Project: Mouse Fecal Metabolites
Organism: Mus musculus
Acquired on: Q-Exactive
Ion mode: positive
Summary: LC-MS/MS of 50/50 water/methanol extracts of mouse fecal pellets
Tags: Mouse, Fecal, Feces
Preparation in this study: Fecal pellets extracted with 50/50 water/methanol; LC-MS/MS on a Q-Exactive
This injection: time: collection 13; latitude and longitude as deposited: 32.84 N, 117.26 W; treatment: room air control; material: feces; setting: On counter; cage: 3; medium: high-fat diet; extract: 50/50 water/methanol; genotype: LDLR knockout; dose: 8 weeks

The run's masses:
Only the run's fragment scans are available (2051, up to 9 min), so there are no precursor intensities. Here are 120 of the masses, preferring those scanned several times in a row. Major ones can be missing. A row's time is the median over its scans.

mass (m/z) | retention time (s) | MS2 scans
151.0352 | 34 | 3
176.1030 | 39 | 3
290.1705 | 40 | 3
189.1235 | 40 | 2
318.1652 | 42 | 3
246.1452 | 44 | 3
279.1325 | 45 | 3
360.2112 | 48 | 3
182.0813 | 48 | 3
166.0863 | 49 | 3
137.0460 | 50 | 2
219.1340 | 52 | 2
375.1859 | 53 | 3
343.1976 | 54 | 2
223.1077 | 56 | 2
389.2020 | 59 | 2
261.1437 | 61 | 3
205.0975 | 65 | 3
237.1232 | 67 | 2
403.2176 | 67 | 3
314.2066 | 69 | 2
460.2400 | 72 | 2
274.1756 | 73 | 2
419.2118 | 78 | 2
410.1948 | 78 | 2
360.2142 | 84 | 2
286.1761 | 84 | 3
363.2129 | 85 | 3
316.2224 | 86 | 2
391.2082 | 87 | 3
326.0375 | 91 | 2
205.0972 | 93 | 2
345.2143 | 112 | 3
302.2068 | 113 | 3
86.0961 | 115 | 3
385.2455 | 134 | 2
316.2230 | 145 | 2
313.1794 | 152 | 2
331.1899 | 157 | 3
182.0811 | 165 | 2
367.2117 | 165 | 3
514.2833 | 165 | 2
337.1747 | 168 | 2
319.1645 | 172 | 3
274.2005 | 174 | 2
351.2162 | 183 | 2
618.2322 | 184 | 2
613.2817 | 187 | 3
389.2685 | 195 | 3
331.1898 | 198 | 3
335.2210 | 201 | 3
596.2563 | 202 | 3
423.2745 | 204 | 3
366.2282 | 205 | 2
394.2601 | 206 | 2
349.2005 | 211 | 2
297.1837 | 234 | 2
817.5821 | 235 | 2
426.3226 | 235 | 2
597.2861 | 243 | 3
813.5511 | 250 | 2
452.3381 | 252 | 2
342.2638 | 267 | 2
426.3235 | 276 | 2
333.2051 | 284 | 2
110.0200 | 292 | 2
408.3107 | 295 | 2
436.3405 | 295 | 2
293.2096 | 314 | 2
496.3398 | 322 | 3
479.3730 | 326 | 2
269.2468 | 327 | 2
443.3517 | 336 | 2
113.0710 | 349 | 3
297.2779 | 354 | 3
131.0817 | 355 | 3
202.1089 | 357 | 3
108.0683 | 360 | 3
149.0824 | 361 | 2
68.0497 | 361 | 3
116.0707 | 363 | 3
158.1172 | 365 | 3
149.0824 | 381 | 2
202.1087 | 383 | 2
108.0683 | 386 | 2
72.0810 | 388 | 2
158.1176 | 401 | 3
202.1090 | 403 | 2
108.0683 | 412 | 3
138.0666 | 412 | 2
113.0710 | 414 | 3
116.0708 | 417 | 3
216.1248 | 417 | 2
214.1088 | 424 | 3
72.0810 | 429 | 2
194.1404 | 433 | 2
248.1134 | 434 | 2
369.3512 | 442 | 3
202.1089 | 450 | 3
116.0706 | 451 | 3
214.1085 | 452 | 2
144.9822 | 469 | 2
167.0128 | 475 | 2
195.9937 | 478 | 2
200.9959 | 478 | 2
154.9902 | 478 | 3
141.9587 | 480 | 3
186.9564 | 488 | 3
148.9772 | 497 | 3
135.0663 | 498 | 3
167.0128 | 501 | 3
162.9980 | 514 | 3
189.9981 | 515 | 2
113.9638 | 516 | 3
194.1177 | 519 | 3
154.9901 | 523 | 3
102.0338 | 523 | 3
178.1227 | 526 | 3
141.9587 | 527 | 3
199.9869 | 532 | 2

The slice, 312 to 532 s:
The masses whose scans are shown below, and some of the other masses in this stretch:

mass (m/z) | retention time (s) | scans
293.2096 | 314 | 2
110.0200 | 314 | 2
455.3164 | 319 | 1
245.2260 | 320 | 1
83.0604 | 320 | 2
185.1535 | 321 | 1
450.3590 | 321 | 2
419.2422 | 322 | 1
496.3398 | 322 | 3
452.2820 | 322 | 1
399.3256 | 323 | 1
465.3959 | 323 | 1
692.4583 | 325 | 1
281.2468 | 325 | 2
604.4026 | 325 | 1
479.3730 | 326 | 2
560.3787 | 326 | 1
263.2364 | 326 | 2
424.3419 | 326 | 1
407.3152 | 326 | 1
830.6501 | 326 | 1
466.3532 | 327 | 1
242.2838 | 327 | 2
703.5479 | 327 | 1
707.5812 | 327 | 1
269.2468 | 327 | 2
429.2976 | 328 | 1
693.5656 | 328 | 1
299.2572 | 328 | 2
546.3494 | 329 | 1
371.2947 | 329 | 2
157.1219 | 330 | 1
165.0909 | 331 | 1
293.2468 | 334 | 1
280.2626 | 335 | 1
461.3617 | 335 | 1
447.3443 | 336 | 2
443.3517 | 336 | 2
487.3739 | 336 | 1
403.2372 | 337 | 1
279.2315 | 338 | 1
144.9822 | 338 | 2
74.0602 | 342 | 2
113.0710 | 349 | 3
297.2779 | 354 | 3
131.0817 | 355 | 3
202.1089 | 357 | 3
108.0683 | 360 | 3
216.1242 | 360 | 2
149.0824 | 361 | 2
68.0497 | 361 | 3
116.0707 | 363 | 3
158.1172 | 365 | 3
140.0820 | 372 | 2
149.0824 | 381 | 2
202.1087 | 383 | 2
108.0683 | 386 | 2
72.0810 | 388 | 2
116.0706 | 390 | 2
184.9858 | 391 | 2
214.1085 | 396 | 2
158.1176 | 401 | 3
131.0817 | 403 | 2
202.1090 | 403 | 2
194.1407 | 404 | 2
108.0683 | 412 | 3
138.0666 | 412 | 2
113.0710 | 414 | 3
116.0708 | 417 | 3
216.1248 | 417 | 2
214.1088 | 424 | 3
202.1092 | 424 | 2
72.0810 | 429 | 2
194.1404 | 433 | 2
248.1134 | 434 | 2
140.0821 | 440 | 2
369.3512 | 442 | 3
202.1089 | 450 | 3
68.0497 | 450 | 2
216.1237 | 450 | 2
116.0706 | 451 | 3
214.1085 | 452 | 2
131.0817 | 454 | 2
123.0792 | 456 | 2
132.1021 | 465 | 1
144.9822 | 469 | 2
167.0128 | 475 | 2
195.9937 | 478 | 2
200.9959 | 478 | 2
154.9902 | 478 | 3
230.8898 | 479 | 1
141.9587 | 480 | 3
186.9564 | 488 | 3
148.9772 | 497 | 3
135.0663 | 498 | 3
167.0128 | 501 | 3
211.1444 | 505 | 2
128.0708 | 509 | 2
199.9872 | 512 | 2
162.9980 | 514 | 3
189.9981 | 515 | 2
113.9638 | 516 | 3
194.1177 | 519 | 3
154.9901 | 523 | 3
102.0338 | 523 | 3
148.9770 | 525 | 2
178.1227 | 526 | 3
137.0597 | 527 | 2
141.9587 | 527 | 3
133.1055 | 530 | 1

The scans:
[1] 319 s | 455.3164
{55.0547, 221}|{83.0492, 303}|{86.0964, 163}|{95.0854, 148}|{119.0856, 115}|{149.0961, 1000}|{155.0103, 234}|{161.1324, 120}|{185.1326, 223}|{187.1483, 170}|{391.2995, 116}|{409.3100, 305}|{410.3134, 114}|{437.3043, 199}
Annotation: Precursor loses H2O to 437.3043, CH2O2 to 409.3100, CH2O2 + H2O to 391.2995. By mass alone: 161.1324 C12H17+, 119.0856 C9H11+, 95.0854 C7H11+, 86.0964 C5H12N+, 55.0547 C4H7+. Often a marker: 86.0964 (leucine or isoleucine immonium); isomers are possible. No formula scored well. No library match.

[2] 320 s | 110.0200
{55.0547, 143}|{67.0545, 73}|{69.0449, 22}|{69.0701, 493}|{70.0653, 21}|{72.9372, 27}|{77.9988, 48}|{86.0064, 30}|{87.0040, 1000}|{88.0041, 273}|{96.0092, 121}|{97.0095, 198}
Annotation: Likely inorganic or metal-containing ion. A better scan would help confirm this.

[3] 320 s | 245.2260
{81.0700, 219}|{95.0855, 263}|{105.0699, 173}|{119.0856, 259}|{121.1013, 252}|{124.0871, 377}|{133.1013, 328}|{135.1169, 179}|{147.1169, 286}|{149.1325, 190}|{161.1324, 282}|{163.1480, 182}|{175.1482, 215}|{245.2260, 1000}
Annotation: The ion is C18H29+.
Structure candidates for C18H30O [M+H-H2O]+, most likely first: octadeca-7,9,12,15-tetraen-6-ol, CCC=CCC=CCC=CC=CC(O)CCCCC, p=0.44; octadeca-3,6,10,12-tetraen-9-ol, CCC=CCC=CCC(O)C=CC=CCCCCC, p=0.06; octadeca-4,6,9,12-tetraen-3-ol, CCCCCC=CCC=CCC=CC=CC(O)CC, p=0.04; something else, p=0.46
Assigned peaks: 81.0700 = C6H9+; 95.0855 = C7H11+; 105.0699 = C8H9+; 119.0856 = C9H11+; 121.1013 = C9H13+; 133.1013 = C10H13+; 135.1169 = C10H15+; 147.1169 = C11H15+ (loss of C7H14); 149.1325 = C11H17+ (loss of C7H12); 161.1324 = C12H17+ (loss of C6H12); 163.1480 = C12H19+ (loss of C6H10); 175.1482 = C13H19+ (loss of C5H10); 245.2260 = C18H29+ precursor

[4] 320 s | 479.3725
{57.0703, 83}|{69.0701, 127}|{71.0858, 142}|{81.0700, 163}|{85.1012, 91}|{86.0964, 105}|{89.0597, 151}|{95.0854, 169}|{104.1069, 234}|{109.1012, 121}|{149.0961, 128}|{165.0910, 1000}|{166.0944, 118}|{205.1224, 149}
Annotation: By mass alone: 109.1012 C8H13+, 104.1069 C5H14NO+, 95.0854 C7H11+, 89.0597 C4H9O2+, 86.0964 C5H12N+, 85.1012 C6H13+, 81.0700 C6H9+, 71.0858 C5H11+, 69.0701 C5H9+, 57.0703 C4H9+. Often a marker: 104.1069 (choline), 89.0597 (polyethylene glycol unit); isomers are possible. No formula scored well. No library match.

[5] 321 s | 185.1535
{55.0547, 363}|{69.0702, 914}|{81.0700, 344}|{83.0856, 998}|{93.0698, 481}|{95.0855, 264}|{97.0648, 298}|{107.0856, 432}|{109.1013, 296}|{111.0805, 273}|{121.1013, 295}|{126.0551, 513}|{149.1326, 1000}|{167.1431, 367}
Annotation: Likely delta-Undecalactone, CCCCCCC1CCCC(=O)O1 or a close isomer (C11H20O2, [M+H]+).
Structure candidates, most likely first: delta-Undecalactone, CCCCCCC1CCCC(=O)O1 as [M+H]+, p=0.21; 11-hydroxyundecanoic acid, O=C(O)CCCCCCCCCCO as [M+H-H2O]+, p=0.06; CCCCCCC1(C)CCC(=O)O1 as [M+H]+, p=0.04; something else, p=0.69
Assigned peaks: 55.0547 = C4H7+; 69.0702 = C5H9+; 81.0700 = C6H9+; 83.0856 = C6H11+; 93.0698 = C7H9+; 95.0855 = C7H11+ (loss of C4H10O2); 97.0648 = C6H9O+ (loss of C5H12O); 107.0856 = C8H11+; 109.1013 = C8H13+ (loss of C3H8O2); 111.0805 = C7H11O+ (loss of C4H10O); 121.1013 = C9H13+; 149.1326 = C11H17+ (loss of 2 H2O); 167.1431 = C11H19O+ (loss of H2O)

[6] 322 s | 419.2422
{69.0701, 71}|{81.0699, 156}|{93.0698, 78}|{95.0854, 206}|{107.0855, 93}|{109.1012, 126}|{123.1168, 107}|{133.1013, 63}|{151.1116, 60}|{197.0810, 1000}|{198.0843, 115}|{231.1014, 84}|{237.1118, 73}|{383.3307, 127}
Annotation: C24H35O6+; most likely C24H34O6 as [M+H]+. No structure assigned. Class: Prenol lipids.
Assigned peaks: 69.0701 = C5H9+; 81.0699 = C6H9+; 93.0698 = C7H9+; 95.0854 = C7H11+; 107.0855 = C8H11+; 109.1012 = C8H13+; 123.1168 = C9H15+; 133.1013 = C10H13+; 151.1116 = C10H15O+; 197.0810 = C10H13O4+; 231.1014 = C14H15O3+; 237.1118 = C13H17O4+

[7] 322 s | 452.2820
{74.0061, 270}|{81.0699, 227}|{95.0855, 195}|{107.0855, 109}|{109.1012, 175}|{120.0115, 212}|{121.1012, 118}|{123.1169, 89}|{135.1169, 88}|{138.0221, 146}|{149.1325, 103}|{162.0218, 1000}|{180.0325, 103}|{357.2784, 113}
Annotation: [M+H]+ of C25H41NO4S; best candidate, uncertain: CC(=O)NC(CS(=O)CC=C(C)CCC=C(C)CCC=C(C)CCC=C(C)C)C(=O)O.
Structure candidates for C25H41NO4S [M+H]+, most likely first: CC(=O)NC(CS(=O)CC=C(C)CCC=C(C)CCC=C(C)CCC=C(C)C)C(=O)O, p=0.52; something else, p=0.48
Assigned peaks: 74.0061 = C2H4NS+; 81.0699 = C6H9+; 95.0855 = C7H11+; 107.0855 = C8H11+; 109.1012 = C8H13+; 120.0115 = C3H6NO2S+; 121.1012 = C9H13+; 123.1169 = C9H15+; 135.1169 = C10H15+; 138.0221 = C3H8NO3S+; 149.1325 = C11H17+; 162.0218 = C5H8NO3S+; 180.0325 = C5H10NO4S+; 357.2784 = C24H37O2+ (loss of CH5NO2S)

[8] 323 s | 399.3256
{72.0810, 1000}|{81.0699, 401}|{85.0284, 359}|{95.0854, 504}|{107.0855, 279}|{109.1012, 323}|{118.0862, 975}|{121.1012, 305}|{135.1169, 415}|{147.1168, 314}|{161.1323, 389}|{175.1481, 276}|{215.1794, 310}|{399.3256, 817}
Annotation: The ion is C27H43O2+. Class: Steroids and steroid derivatives.
Structure candidates, most likely first: 3-hydroxy-5-cholestenoic acid, CC(CCCC(C)C1CCC2C3CC=C4CC(O)CCC4(C)C3CCC12C)C(=O)O as [M+H-H2O]+, p=0.11; 3beta,7beta-Dihydroxy-5beta-cholestan-26-oic acid, CC(CCCC(C)C1CCC2C3C(O)CC4CC(O)CCC4(C)C3CCC12C)C(=O)O as [M+H-2H2O]+, p=0.08; CC(CCC(O)C(C)C(=O)O)C1CCC2C3CCC4CC(O)CCC4(C)C3CCC12C as [M+H-2H2O]+, p=0.03; something else, p=0.78
Assigned peaks: 81.0699 = C6H9+; 85.0284 = C4H5O2+; 95.0854 = C7H11+; 107.0855 = C8H11+; 109.1012 = C8H13+; 121.1012 = C9H13+; 135.1169 = C10H15+; 147.1168 = C11H15+; 161.1323 = C12H17+; 175.1481 = C13H19+; 215.1794 = C16H23+; 399.3256 = C27H43O2+ precursor

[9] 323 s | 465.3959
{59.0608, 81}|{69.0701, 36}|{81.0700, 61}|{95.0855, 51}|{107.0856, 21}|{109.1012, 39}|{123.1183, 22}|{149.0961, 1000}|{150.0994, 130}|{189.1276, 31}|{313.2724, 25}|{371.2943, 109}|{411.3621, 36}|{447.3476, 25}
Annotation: By mass alone: 95.0855 C7H11+, 81.0700 C6H9+, 59.0608 C2H7N2+. No formula scored well. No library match.

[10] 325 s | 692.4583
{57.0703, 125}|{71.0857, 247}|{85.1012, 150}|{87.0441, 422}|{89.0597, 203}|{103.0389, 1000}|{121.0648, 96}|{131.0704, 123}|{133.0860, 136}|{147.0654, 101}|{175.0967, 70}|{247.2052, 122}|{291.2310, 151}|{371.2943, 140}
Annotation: [M+NH4]+ of C35H62O12; a weak lead is CCCCCCCCCc1ccc(OCCOCCOCCOCCOCCOCCOCCOCCOCCOCC(=O)O)cc1 or something close to it.
Structure candidates for C35H62O12 [M+NH4]+, most likely first: CCCCCCCCCc1ccc(OCCOCCOCCOCCOCCOCCOCCOCCOCCOCC(=O)O)cc1, p=0.42; CCC(C)CCC(CC)c1ccc(OCCOCCOCCOCCOCCOCCOCCOCCOCCOCC(=O)O)cc1, p=0.06; something else, p=0.52
Assigned peaks: 57.0703 = C4H9+; 71.0857 = C5H11+; 85.1012 = C6H13+; 87.0441 = C4H7O2+; 89.0597 = C4H9O2+; 103.0389 = C4H7O3+; 121.0648 = C8H9O+; 131.0704 = C6H11O3+; 133.0860 = C6H13O3+; 147.0654 = C6H11O4+; 175.0967 = C8H15O4+; 247.2052 = C17H27O+; 291.2310 = C19H31O2+; 371.2943 = C25H39O2+

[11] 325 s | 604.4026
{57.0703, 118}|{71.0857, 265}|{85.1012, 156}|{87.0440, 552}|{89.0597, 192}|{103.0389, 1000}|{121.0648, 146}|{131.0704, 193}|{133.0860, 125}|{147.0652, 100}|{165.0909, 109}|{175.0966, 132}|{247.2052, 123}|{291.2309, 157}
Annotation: [M+NH4]+ of C31H54O10; a weak lead is CCCCCCCCCc1ccc(OCCOCCOCCOCCOCCOCCOCCOCC(=O)O)cc1 or something close to it. Class: Phenol ethers.
Structure candidates for C31H54O10 [M+NH4]+, most likely first: CCCCCCCCCc1ccc(OCCOCCOCCOCCOCCOCCOCCOCC(=O)O)cc1, p=0.39; CCC(C)CCC(CC)c1ccc(OCCOCCOCCOCCOCCOCCOCCOCC(=O)O)cc1, p=0.05; CCCCCCC(C)(C)c1ccc(OCCOCCOCCOCCOCCOCCOCCOCC(=O)O)cc1 (in silico), p=0.03; something else, p=0.53
Assigned peaks: 57.0703 = C4H9+; 71.0857 = C5H11+; 85.1012 = C6H13+; 87.0440 = C4H7O2+; 89.0597 = C4H9O2+; 103.0389 = C4H7O3+; 121.0648 = C8H9O+; 131.0704 = C6H11O3+; 133.0860 = C6H13O3+; 147.0652 = C6H11O4+; 165.0909 = C10H13O2+; 175.0966 = C8H15O4+; 247.2052 = C17H27O+; 291.2309 = C19H31O2+

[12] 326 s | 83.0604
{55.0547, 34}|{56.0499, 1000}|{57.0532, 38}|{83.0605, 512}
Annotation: C4H7N2+; most likely C4H6N2 as [M+H]+. No structure assigned.
Structure candidates for C4H6N2 [M+H]+, most likely first: Fomepizole, Cc1cn[nH]c1, p=0.15; 4-methylimidazole, Cc1cnc[nH]1, p=0.08; 1-Methylimidazole, Cn1ccnc1, p=0.08; 2-Methylimidazole, Cc1ncc[nH]1, p=0.04; something else, p=0.65
Assigned peaks: 56.0499 = C3H6N+ (loss of HCN); 83.0605 = C4H7N2+ precursor

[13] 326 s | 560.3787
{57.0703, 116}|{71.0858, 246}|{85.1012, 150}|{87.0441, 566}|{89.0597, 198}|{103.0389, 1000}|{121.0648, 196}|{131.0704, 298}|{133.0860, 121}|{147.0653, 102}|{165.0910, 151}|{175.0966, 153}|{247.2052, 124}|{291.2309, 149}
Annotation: [M+NH4]+ of C29H50O9; a weak lead is CCCCCCCCCc1ccc(OCCOCCOCCOCCOCCOCCOCC(=O)O)cc1 or something close to it.
Structure candidates for C29H50O9 [M+NH4]+, most likely first: CCCCCCCCCc1ccc(OCCOCCOCCOCCOCCOCCOCC(=O)O)cc1, p=0.36; CCC(C)CCC(CC)c1ccc(OCCOCCOCCOCCOCCOCCOCC(=O)O)cc1, p=0.08; something else, p=0.56
Assigned peaks: 57.0703 = C4H9+; 71.0858 = C5H11+; 85.1012 = C6H13+; 87.0441 = C4H7O2+; 89.0597 = C4H9O2+; 103.0389 = C4H7O3+; 121.0648 = C8H9O+; 131.0704 = C6H11O3+; 133.0860 = C6H13O3+; 147.0653 = C6H11O4+; 165.0910 = C10H13O2+; 175.0966 = C8H15O4+; 247.2052 = C17H27O+; 291.2309 = C19H31O2+

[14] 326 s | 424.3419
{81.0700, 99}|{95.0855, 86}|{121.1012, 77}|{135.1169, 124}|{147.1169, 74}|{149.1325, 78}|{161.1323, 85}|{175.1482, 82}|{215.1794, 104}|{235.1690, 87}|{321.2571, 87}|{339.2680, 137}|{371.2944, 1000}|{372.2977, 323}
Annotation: Likely Methyl Deoxycholate, COC(=O)CCC(C)C1CCC2C3CCC4CC(O)CCC4(C)C3CC(O)C12C or a close isomer (C25H42O4, [M+NH4]+).
Structure candidates for C25H42O4 [M+NH4]+, most likely first: Methyl Deoxycholate, COC(=O)CCC(C)C1CCC2C3CCC4CC(O)CCC4(C)C3CC(O)C12C, p=0.39; COC(=O)CCC(C)C1CCC2C3C(O)CC4CC(O)CCC4(C)C3CCC12C, p=0.08; COC(=O)CCC(C)C1CCC2C3CC(O)C4CC(O)CCC4(C)C3CCC12C, p=0.04; COC(=O)CCC(C)C1CCC2C3CCC4CC(O)CCC4(C)C3C(O)CC12C, p=0.03; something else, p=0.46
Assigned peaks: 81.0700 = C6H9+; 95.0855 = C7H11+; 121.1012 = C9H13+; 135.1169 = C10H15+; 147.1169 = C11H15+; 149.1325 = C11H17+; 161.1323 = C12H17+; 175.1482 = C13H19+; 215.1794 = C16H23+; 235.1690 = C15H23O2+; 321.2571 = C24H33+; 339.2680 = C24H35O+; 371.2944 = C25H39O2+ (loss of 2 H2O + NH3)

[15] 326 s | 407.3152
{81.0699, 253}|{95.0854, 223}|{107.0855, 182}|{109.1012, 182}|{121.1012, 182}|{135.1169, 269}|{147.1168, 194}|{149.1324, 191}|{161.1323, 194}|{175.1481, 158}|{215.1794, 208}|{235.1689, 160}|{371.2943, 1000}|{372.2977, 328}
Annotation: Appears at about the same time as scan 14, and together they fit one molecule, C25H42O4, as [M+NH4]+ there and [M+H]+ here. Neutral formula C25H42O4 ([M+H]+); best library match Methyl Deoxycholate, SMILES COC(=O)CCC(C)C1CCC2C3CCC4CC(O)CCC4(C)C3CC(O)C12C. Regioisomers cannot be ruled out by MS2. Compound class: Lipids and lipid-like molecules > Steroids and steroid derivatives.
Assigned peaks: 81.0699 = C6H9+; 95.0854 = C7H11+; 107.0855 = C8H11+; 109.1012 = C8H13+; 121.1012 = C9H13+; 135.1169 = C10H15+; 147.1168 = C11H15+; 149.1324 = C11H17+; 161.1323 = C12H17+; 175.1481 = C13H19+; 215.1794 = C16H23+; 235.1689 = C15H23O2+; 371.2943 = C25H39O2+ (loss of 2 H2O)

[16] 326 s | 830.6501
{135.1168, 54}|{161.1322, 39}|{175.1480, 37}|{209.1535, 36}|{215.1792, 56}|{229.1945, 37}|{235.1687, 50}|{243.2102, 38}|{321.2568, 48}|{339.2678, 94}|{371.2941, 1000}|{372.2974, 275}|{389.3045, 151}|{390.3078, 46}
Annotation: Appears at about the same time as scan 14, and the two masses fit one molecule, C25H42O4, as [M+NH4]+ there and [2M+NH4]+ here. So this ion is probably C50H88NO8+.
Assigned peaks: 135.1168 = C10H15+; 215.1792 = C16H23+; 235.1687 = C15H23O2+; 321.2568 = C24H33+; 339.2678 = C24H35O+; 371.2941 = C25H39O2+; 389.3045 = C25H41O3+

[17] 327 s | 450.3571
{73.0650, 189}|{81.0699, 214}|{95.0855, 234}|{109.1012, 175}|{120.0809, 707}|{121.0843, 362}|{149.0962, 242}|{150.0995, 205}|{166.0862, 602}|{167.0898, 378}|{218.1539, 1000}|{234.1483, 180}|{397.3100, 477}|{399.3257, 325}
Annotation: Tentative composition C27H48NO4+. A better scan would help confirm this.
Assigned peaks: 73.0650 = C4H9O+; 81.0699 = C6H9+; 95.0855 = C7H11+; 109.1012 = C8H13+; 149.0962 = C10H13O+; 166.0862 = C9H12NO2+; 218.1539 = C14H20NO+; 234.1483 = C14H20NO2+; 397.3100 = C27H41O2+ (loss of 2 H2O + NH3)

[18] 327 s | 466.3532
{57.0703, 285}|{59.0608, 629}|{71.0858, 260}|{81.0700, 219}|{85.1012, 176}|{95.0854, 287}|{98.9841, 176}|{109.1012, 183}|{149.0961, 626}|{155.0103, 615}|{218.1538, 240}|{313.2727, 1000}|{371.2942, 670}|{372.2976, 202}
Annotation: Tentative composition C27H48NO5+.
Assigned peaks: 57.0703 = C4H9+; 71.0858 = C5H11+; 81.0700 = C6H9+; 85.1012 = C6H13+; 95.0854 = C7H11+; 109.1012 = C8H13+; 149.0961 = C10H13O+; 218.1538 = C14H20NO+; 313.2727 = C19H37O3+; 371.2942 = C25H39O2+

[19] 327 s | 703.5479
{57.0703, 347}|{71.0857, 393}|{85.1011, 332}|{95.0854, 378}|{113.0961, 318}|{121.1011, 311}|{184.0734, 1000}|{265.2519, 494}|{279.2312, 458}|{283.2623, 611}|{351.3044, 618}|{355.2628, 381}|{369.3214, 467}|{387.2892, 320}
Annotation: By mass alone: 121.1011 C9H13+, 95.0854 C7H11+, 85.1011 C6H13+, 71.0857 C5H11+, 57.0703 C4H9+. No formula scored well. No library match.

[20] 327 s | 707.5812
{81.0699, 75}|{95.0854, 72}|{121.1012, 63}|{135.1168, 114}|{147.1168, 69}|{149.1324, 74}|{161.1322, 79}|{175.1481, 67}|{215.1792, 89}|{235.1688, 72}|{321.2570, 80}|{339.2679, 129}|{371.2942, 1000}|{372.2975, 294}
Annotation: Candidate ion formulas, none certain: C43H79O7+ 0.65. The first would be C43H78O7 as [M+H]+. If C43H79O7+: fragments: 371.2942 C25H39O2+, 339.2679 C24H35O+, 321.2570 C24H33+, 235.1688 C15H23O2+, 215.1792 C16H23+, 175.1481 C13H19+, 161.1322 C12H17+, 149.1324 C11H17+, 147.1168 C11H15+, 135.1168 C10H15+, 121.1012 C9H13+, 95.0854 C7H11+, 81.0699 C6H9+. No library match.

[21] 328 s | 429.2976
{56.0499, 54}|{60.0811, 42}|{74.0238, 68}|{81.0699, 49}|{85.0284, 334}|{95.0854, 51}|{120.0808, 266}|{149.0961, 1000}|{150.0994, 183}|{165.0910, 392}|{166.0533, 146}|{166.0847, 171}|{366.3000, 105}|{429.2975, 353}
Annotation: Appears at about the same time as scan 14, and together they fit one molecule, C25H42O4, as [M+NH4]+ there and [M+Na]+ here. From this scan alone: By mass alone: 120.0808 C8H10N+, 95.0854 C7H11+, 85.0284 C4H5O2+, 74.0238 C2H4NO2+, 56.0499 C3H6N+. Often a marker: 120.0808 (phenylalanine immonium), 85.0284 (the acylcarnitine marker); isomers are possible. Candidate ion formulas, none certain: C22H41N2O6+ 0.08. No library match.

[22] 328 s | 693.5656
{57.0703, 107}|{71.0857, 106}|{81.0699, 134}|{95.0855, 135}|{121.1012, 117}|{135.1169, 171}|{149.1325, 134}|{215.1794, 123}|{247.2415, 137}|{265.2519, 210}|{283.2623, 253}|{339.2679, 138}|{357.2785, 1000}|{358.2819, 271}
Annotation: Candidate ion formulas, none certain: C42H77O7+ 0.64. The first would be C42H76O7 as [M+H]+. If C42H77O7+: assigned product ions: 357.2785 C24H37O2+, 339.2679 C24H35O+, 283.2623 C18H35O2+, 265.2519 C18H33O+, 247.2415 C18H31+, 215.1794 C16H23+, 149.1325 C11H17+, 135.1169 C10H15+, 121.1012 C9H13+, 95.0855 C7H11+, 81.0699 C6H9+, 71.0857 C5H11+, 57.0703 C4H9+. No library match.

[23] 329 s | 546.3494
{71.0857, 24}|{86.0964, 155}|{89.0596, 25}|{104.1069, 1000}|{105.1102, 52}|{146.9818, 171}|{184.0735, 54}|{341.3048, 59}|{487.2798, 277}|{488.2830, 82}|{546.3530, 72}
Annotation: C26H54NNaO7P+; most likely C26H54NO7P as [M+Na]+. No structure assigned. Class: Glycerophospholipids.
Assigned peaks: 86.0964 = C5H12N+; 104.1069 = C5H14NO+; 146.9818 = C2H5NaO4P+; 341.3048 = C21H41O3+; 487.2798 = C23H45NaO7P+ (loss of C3H9N); 546.3530 = C26H54NNaO7P+ precursor

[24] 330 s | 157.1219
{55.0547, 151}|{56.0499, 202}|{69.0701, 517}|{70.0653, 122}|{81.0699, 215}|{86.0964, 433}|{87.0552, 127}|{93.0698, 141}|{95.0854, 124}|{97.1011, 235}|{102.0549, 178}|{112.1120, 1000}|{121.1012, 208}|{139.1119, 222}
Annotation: Precursor loses H2O to 139.1119, 2 H2O to 121.1012, C2H4O2 to 97.1011. By mass alone: 112.1120 C7H14N+, 97.1011 C7H13+, 95.0854 C7H11+, 87.0552 C3H7N2O+, 86.0964 C5H12N+, 81.0699 C6H9+, 69.0701 C5H9+, 55.0547 C4H7+. Often a marker: 86.0964 (leucine or isoleucine immonium); isomers are possible. No formula scored well. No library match.

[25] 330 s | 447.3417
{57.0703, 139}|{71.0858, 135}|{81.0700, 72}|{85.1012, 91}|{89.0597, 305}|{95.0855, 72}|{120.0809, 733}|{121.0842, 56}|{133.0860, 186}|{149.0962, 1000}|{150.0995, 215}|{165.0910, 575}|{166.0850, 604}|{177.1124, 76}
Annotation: By mass alone: 120.0809 C8H10N+, 95.0855 C7H11+, 89.0597 C4H9O2+, 85.1012 C6H13+, 81.0700 C6H9+, 71.0858 C5H11+, 57.0703 C4H9+. Often a marker: 120.0809 (phenylalanine immonium), 89.0597 (polyethylene glycol unit); isomers are possible. No formula scored well. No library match.

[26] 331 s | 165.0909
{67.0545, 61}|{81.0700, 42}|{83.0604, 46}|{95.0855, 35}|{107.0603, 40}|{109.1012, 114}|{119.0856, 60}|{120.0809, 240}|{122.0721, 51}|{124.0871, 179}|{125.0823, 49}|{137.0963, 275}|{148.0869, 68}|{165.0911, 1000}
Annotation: Precursor loses CO to 137.0963, CH2O2 to 119.0856. By mass alone: 120.0809 C8H10N+, 119.0856 C9H11+, 109.1012 C8H13+, 107.0603 C6H7N2+, 95.0855 C7H11+, 81.0700 C6H9+, 67.0545 C5H7+. Often a marker: 120.0809 (phenylalanine immonium); isomers are possible. No formula scored well. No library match.

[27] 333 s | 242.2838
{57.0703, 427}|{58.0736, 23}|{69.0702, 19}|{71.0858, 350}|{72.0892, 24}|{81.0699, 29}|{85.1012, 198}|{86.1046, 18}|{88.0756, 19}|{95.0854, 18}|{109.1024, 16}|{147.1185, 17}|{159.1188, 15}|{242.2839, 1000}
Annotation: The ion is C16H36N+. Class: Organonitrogen compounds.
Assigned peaks: 57.0703 = C4H9+; 69.0702 = C5H9+; 71.0858 = C5H11+; 85.1012 = C6H13+; 242.2839 = C16H36N+ precursor

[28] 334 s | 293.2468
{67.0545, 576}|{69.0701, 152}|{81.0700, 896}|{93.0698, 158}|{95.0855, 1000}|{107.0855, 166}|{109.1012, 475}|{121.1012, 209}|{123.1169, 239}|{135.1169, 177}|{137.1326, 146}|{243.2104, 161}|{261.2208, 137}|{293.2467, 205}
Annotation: Tentatively the lipid FA 18:3 methyl ester (C19H32O2, [M+H]+).
Assigned peaks: 67.0545 = C5H7+; 69.0701 = C5H9+; 81.0700 = C6H9+; 93.0698 = C7H9+; 95.0855 = C7H11+; 107.0855 = C8H11+; 109.1012 = C8H13+; 121.1012 = C9H13+; 123.1169 = C9H15+; 135.1169 = C10H15+; 137.1326 = C10H17+; 243.2104 = C18H27+; 261.2208 = C18H29O+ (loss of CH4O); 293.2467 = C19H33O2+ precursor

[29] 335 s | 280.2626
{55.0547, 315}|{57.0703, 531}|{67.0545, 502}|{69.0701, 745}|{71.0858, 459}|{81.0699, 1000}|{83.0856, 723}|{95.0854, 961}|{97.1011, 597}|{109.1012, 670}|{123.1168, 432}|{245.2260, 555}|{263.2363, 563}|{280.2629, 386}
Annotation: Tentatively the lipid FA 18:2 amide (C18H33NO, [M+H]+).
Assigned peaks: 55.0547 = C4H7+; 57.0703 = C4H9+; 67.0545 = C5H7+; 69.0701 = C5H9+; 71.0858 = C5H11+; 81.0699 = C6H9+; 83.0856 = C6H11+; 95.0854 = C7H11+; 97.1011 = C7H13+; 109.1012 = C8H13+; 123.1168 = C9H15+; 245.2260 = C18H29+ (loss of H2O + NH3); 263.2363 = C18H31O+ (loss of NH3); 280.2629 = C18H34NO+ precursor

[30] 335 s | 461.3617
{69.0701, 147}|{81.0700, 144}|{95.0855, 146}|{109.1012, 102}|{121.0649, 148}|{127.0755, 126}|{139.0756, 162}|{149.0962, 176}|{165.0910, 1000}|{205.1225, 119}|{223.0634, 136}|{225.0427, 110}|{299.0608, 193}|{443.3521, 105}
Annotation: Tentative composition C29H49O4+. Class: Prenol lipids.
Structure candidates for C29H48O4 [M+H]+, most likely first: 13'-carboxy-alpha-tocopherol, Cc1c(C)c2c(c(C)c1O)CCC(C)(CCCC(C)CCCC(C)CCCC(C)C(=O)O)O2, p=0.39; something else, p=0.61
Assigned peaks: 69.0701 = C5H9+; 81.0700 = C6H9+; 95.0855 = C7H11+; 109.1012 = C8H13+; 121.0649 = C8H9O+; 127.0755 = C7H11O2+; 139.0756 = C8H11O2+; 149.0962 = C10H13O+; 165.0910 = C10H13O2+; 205.1225 = C13H17O2+; 443.3521 = C29H47O3+ (loss of H2O)

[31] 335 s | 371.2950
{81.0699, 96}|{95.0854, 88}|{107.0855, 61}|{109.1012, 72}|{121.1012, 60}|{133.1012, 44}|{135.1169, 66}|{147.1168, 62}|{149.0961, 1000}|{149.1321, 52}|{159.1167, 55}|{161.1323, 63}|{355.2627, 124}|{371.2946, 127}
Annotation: Elutes with scan 14, and together they fit one molecule, C25H42O4, as [M+NH4]+ there and [M+H-2H2O]+ here. The ion is then C25H39O2+.
Assigned peaks: 81.0699 = C6H9+; 95.0854 = C7H11+; 107.0855 = C8H11+; 109.1012 = C8H13+; 121.1012 = C9H13+; 133.1012 = C10H13+; 135.1169 = C10H15+; 147.1168 = C11H15+; 149.0961 = C10H13O+; 149.1321 = C11H17+; 159.1167 = C12H15+; 161.1323 = C12H17+; 355.2627 = C24H35O2+ (loss of CH4); 371.2946 = C25H39O2+ precursor

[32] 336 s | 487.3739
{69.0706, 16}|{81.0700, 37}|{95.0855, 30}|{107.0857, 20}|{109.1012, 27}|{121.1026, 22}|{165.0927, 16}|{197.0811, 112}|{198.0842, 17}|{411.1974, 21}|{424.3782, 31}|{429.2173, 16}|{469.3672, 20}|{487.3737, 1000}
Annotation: By mass alone: 109.1012 C8H13+, 107.0857 C8H11+, 95.0855 C7H11+, 81.0700 C6H9+, 69.0706 C5H9+. No formula scored well. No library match.

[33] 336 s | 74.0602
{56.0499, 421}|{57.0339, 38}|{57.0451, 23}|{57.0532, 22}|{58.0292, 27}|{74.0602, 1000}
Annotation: C3H8NO+; most likely C3H7NO as [M+H]+. No structure assigned.
Structure candidates for C3H7NO [M+H]+, most likely first: Aminoacetone, CC(=O)CN, p=0.42; Acetone oxime, CC(C)=NO, p=0.06; N-Methylacetamide, CNC(C)=O, p=0.03; 3-Aminopropanal, NCCC=O, p=0.03; something else, p=0.46
Assigned peaks: 56.0499 = C3H6N+ (loss of H2O); 57.0339 = C3H5O+ (loss of NH3); 58.0292 = C2H4NO+ (loss of CH4); 74.0602 = C3H8NO+ precursor

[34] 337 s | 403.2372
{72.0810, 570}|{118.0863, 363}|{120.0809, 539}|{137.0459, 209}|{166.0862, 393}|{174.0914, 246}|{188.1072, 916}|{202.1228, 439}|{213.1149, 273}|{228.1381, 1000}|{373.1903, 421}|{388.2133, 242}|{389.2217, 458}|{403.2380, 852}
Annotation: Candidate ion formulas, none certain: C26H31N2O2+ 0.59. The first would be C26H30N2O2 as [M+H]+. If C26H31N2O2+: assigned ions: 389.2217 C25H29N2O2+, 373.1903 C24H25N2O2+, 228.1381 C15H18NO+, 202.1228 C13H16NO+, 188.1072 C12H14NO+, 174.0914 C11H12NO+, 166.0862 C9H12NO2+, 120.0809 C8H10N+, 118.0863 C5H12NO2+, 72.0810 C4H10N+. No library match.

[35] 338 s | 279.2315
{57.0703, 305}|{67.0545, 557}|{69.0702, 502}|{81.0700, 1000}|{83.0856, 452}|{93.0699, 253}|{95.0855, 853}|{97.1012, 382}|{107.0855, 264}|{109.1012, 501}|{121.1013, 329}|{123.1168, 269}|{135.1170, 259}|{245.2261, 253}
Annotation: The ion is C18H31O2+. Class: Fatty Acyls.
Assigned peaks: 57.0703 = C4H9+; 67.0545 = C5H7+; 69.0702 = C5H9+; 81.0700 = C6H9+; 83.0856 = C6H11+; 93.0699 = C7H9+; 95.0855 = C7H11+; 97.1012 = C7H13+; 107.0855 = C8H11+; 109.1012 = C8H13+; 121.1013 = C9H13+; 123.1168 = C9H15+; 135.1170 = C10H15+

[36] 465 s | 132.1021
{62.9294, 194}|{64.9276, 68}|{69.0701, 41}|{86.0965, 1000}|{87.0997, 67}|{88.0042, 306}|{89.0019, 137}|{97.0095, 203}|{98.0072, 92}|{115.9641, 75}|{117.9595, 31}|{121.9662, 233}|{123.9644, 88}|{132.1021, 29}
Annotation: C6H14NO2+; most likely C6H13NO2 as [M+H]+. No structure assigned. Some main peaks are unassigned, so the spectrum may be mixed.

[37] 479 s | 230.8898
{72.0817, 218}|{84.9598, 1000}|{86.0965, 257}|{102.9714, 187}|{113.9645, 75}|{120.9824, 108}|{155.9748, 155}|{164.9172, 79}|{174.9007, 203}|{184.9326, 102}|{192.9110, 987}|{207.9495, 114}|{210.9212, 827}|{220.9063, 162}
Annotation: Likely inorganic or metal-containing ion.

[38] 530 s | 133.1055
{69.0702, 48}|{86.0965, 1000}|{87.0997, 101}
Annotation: Tentative composition C6H14NO2+. The selected precursor is its M+1 isotope peak.

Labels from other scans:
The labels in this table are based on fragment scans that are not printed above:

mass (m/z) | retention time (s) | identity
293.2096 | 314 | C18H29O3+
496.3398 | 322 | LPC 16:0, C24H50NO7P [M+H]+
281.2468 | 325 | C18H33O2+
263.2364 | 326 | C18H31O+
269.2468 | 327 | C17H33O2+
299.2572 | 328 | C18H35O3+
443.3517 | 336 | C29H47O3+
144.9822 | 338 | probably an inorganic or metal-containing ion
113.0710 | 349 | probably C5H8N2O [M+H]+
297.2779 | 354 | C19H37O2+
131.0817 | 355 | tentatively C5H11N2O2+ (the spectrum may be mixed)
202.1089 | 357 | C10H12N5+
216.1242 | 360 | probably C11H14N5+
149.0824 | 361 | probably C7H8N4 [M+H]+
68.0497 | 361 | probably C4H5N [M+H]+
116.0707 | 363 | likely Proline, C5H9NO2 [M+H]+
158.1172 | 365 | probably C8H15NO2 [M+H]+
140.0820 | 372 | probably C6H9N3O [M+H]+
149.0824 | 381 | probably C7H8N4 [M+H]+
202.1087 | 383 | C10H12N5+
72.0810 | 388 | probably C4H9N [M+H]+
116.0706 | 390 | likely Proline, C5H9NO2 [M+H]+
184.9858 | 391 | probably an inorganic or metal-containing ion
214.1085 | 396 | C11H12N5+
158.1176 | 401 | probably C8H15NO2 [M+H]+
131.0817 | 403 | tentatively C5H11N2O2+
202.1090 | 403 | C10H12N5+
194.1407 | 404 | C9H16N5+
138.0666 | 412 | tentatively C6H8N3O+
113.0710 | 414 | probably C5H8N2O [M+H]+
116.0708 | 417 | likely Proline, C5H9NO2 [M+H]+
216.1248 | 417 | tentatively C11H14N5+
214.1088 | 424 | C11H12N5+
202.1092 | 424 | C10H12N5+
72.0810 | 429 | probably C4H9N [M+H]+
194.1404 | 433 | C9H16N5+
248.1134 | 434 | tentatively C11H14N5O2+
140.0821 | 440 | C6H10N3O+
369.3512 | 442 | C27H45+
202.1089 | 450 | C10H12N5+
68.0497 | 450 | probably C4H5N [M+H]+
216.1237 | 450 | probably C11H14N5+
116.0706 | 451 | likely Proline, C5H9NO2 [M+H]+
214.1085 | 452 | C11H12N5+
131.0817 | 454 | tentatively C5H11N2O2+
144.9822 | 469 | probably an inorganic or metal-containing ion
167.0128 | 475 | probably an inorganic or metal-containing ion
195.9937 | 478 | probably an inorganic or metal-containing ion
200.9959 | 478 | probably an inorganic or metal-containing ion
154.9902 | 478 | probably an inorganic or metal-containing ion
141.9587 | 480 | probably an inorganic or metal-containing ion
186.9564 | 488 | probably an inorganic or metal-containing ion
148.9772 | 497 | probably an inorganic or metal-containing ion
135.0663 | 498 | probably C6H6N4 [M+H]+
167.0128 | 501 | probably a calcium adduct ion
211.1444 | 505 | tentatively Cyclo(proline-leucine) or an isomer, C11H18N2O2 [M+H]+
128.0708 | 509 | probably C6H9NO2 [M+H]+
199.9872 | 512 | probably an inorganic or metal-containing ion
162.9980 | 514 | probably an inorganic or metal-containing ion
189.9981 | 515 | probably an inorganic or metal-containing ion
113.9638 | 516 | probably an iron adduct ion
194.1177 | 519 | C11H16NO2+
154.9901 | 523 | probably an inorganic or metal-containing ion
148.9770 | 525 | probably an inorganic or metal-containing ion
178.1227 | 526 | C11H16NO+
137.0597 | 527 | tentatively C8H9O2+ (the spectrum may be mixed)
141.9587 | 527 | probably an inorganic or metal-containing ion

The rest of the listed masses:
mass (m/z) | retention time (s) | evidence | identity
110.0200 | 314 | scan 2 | probably an inorganic or metal-containing ion
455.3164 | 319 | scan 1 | not assigned
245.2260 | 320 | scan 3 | C18H29+
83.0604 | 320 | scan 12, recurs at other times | probably C4H6N2 [M+H]+ (perhaps background, or a peak's tail)
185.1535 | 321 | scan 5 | likely delta-Undecalactone or an isomer, C11H20O2 [M+H]+
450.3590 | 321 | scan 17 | tentatively C27H48NO4+
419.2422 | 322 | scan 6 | probably C24H34O6 [M+H]+
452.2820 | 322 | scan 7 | tentatively CC(=O)NC(CS(=O)CC=C(C)CCC=C(C)CCC=C(C)CCC=C(C)C)C(=O)O, C25H41NO4S [M+H]+
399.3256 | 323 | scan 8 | C27H43O2+
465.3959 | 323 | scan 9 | not assigned
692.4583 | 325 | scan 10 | tentatively CCCCCCCCCc1ccc(OCCOCCOCCOCCOCCOCCOCCOCCOCCOCC(=O)O)cc1 or an isomer, C35H62O12 [M+NH4]+, usually a lab contaminant
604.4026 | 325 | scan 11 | tentatively CCCCCCCCCc1ccc(OCCOCCOCCOCCOCCOCCOCCOCC(=O)O)cc1 or an isomer, C31H54O10 [M+NH4]+, usually a lab contaminant
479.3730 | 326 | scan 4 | not assigned
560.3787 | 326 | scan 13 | tentatively CCCCCCCCCc1ccc(OCCOCCOCCOCCOCCOCCOCC(=O)O)cc1 or an isomer, C29H50O9 [M+NH4]+, usually a lab contaminant
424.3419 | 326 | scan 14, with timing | probably [M+NH4]+ of the molecule that gives 407.3152 (putatively Methyl Deoxycholate)
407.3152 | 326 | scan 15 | putatively Methyl Deoxycholate, C25H42O4 [M+H]+
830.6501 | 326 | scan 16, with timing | probably [2M+NH4]+ of the molecule that gives 407.3152 (putatively Methyl Deoxycholate)
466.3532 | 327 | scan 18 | tentatively C27H48NO5+
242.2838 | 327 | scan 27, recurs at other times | C16H36N+ (perhaps background, or a peak's tail)
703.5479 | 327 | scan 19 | not assigned
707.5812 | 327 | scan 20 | not assigned
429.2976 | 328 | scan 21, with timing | probably [M+Na]+ of the molecule that gives 407.3152 (putatively Methyl Deoxycholate)
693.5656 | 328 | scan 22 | not assigned
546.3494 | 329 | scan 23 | probably C26H54NO7P [M+Na]+
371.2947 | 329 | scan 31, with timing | probably [M+H-2H2O]+ of the molecule that gives 407.3152 (putatively Methyl Deoxycholate)
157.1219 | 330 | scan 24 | not assigned
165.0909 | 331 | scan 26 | not assigned
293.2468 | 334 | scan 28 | tentatively FA 18:3 methyl ester, C19H32O2 [M+H]+
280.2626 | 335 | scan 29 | tentatively FA 18:2 amide, C18H33NO [M+H]+
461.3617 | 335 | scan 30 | tentatively C29H49O4+
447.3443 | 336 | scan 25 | not assigned
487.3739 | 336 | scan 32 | not assigned
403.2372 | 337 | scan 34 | not assigned
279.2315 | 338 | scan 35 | C18H31O2+
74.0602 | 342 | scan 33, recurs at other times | probably C3H7NO [M+H]+ (perhaps background, or a peak's tail)
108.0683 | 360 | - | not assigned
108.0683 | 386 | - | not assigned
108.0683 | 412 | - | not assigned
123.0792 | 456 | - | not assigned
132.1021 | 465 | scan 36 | probably C6H13NO2 [M+H]+ (the spectrum may be mixed)
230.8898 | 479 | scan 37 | probably an inorganic or metal-containing ion
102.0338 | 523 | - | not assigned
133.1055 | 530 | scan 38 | perhaps an isotope peak of C6H14NO2+

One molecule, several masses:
- At 326 s, 5 masses probably come from one molecule, putatively Methyl Deoxycholate (C25H42O4): 407.3152 [M+H]+, 429.2976 [M+Na]+, 424.3419 [M+NH4]+, 371.2947 [M+H-2H2O]+ and 830.6501 [2M+NH4]+.